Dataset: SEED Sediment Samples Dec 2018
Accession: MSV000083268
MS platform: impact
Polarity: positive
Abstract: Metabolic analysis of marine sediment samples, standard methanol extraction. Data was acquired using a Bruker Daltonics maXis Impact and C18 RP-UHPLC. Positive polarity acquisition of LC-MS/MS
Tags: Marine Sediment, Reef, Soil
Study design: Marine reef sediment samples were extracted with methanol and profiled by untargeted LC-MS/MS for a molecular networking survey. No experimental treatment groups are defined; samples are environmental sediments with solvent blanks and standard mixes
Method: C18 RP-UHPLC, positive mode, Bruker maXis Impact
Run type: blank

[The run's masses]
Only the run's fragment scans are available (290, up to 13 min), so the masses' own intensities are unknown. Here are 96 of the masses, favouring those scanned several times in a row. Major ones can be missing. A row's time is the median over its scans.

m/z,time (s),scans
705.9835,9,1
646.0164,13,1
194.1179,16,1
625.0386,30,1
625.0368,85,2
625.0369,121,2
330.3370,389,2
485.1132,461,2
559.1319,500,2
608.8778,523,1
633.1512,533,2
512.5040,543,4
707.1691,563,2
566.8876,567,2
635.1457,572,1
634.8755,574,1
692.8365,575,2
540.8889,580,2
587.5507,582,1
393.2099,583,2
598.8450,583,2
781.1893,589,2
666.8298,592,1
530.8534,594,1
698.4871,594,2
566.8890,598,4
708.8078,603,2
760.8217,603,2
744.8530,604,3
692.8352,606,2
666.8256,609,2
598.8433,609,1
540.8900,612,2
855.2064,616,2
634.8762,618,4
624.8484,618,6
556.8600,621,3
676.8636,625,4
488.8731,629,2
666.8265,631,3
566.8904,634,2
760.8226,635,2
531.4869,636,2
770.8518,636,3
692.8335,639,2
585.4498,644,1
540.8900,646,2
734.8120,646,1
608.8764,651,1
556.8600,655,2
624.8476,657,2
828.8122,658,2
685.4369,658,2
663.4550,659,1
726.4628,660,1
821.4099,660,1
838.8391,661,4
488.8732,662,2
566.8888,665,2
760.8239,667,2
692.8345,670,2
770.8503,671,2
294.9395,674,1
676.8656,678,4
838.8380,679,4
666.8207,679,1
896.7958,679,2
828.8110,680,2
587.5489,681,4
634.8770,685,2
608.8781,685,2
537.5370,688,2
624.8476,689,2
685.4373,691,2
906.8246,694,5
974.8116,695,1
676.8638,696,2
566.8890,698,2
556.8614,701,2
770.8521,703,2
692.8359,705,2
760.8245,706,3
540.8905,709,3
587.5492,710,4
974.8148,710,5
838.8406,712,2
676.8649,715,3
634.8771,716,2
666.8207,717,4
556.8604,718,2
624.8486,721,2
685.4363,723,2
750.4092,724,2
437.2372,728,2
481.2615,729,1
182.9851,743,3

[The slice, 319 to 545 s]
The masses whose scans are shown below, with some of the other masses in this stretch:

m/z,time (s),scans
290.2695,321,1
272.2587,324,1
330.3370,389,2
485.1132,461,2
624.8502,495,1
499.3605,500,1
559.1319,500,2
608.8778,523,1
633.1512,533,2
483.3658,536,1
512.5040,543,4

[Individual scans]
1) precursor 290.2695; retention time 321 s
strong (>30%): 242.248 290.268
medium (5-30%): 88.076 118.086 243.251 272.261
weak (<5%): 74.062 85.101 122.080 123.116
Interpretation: Ion formula probably C16H36NO3+. Confidence 0.50.
Peak assignments:
  290.268: precursor
  242.248: C15H32NO+
  118.086: C5H12NO2+
  88.076: C4H10NO+
Structure candidates for C16H36NO3 [M]+, most likely first:
  dodecyl-hydroxy-bis(2-hydroxyethyl)azanium, CCCCCCCCCCCC[N+](O)(CCO)CCO, p=43%
  not listed, p=57%

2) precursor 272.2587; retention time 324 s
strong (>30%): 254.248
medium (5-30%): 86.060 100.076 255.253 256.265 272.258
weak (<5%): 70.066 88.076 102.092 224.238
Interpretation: C16H34NO2+; most likely C16H33NO2 as [M+H]+. No structure assigned. Confidence 0.81.
Peak assignments:
  272.258: precursor
  254.248: C16H32NO+
  100.076: C5H10NO+
  86.060: C4H8NO+
Structure candidates for C16H33NO2 [M+H]+, most likely first:
  CCCCCCCCCCCCN1CCOC(O)C1 (in silico), p=11%
  not listed, p=89%

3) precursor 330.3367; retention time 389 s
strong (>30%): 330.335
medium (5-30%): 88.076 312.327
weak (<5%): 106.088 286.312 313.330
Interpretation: The ion is C20H44NO2+.

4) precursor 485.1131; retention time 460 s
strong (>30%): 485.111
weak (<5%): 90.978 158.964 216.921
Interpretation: Ion formula probably C23H21F3N2NaO3S+. Another ion of the same compound would help confirm this. Confidence 0.85.
Peak assignments:
  485.111: precursor
  90.978: C3NaO2+

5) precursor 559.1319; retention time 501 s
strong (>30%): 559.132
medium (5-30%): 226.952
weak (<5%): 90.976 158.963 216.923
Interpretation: Likely siloxane background ion. A better scan would help confirm this. Confidence 0.93.

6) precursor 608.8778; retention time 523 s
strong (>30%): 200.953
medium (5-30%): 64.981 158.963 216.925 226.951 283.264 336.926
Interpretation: Likely inorganic or metal-containing ion. Confidence 0.80.

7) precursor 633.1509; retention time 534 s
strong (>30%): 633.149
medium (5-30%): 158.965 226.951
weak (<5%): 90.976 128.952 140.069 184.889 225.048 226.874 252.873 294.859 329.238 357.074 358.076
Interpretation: Ion formula probably C33H31Cl2N4O3S+. A better scan would help confirm this.

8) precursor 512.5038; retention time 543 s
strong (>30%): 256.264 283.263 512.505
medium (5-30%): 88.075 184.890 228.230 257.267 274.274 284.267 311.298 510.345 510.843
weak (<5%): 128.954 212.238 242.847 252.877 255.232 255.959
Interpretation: The ion is C32H66NO3+. A better scan would help confirm this. Confidence 0.96.
Peak assignments:
  512.505: precursor
  283.263: C18H35O2+
  274.274: C16H36NO2+
  256.264: C16H34NO+
  255.232: C16H31O2+
  88.075: C4H10NO+

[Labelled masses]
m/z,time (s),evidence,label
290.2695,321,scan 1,tentatively C16H36NO3+
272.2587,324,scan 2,probably C16H33NO2 [M+H]+
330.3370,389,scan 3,probably C20H44NO2+
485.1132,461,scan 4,tentatively C23H21F3N2NaO3S+
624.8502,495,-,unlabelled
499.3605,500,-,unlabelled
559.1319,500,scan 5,probably a siloxane background ion
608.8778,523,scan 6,probably an inorganic or metal-containing ion
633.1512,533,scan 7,tentatively C33H31Cl2N4O3S+
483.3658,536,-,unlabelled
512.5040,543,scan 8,probably C32H66NO3+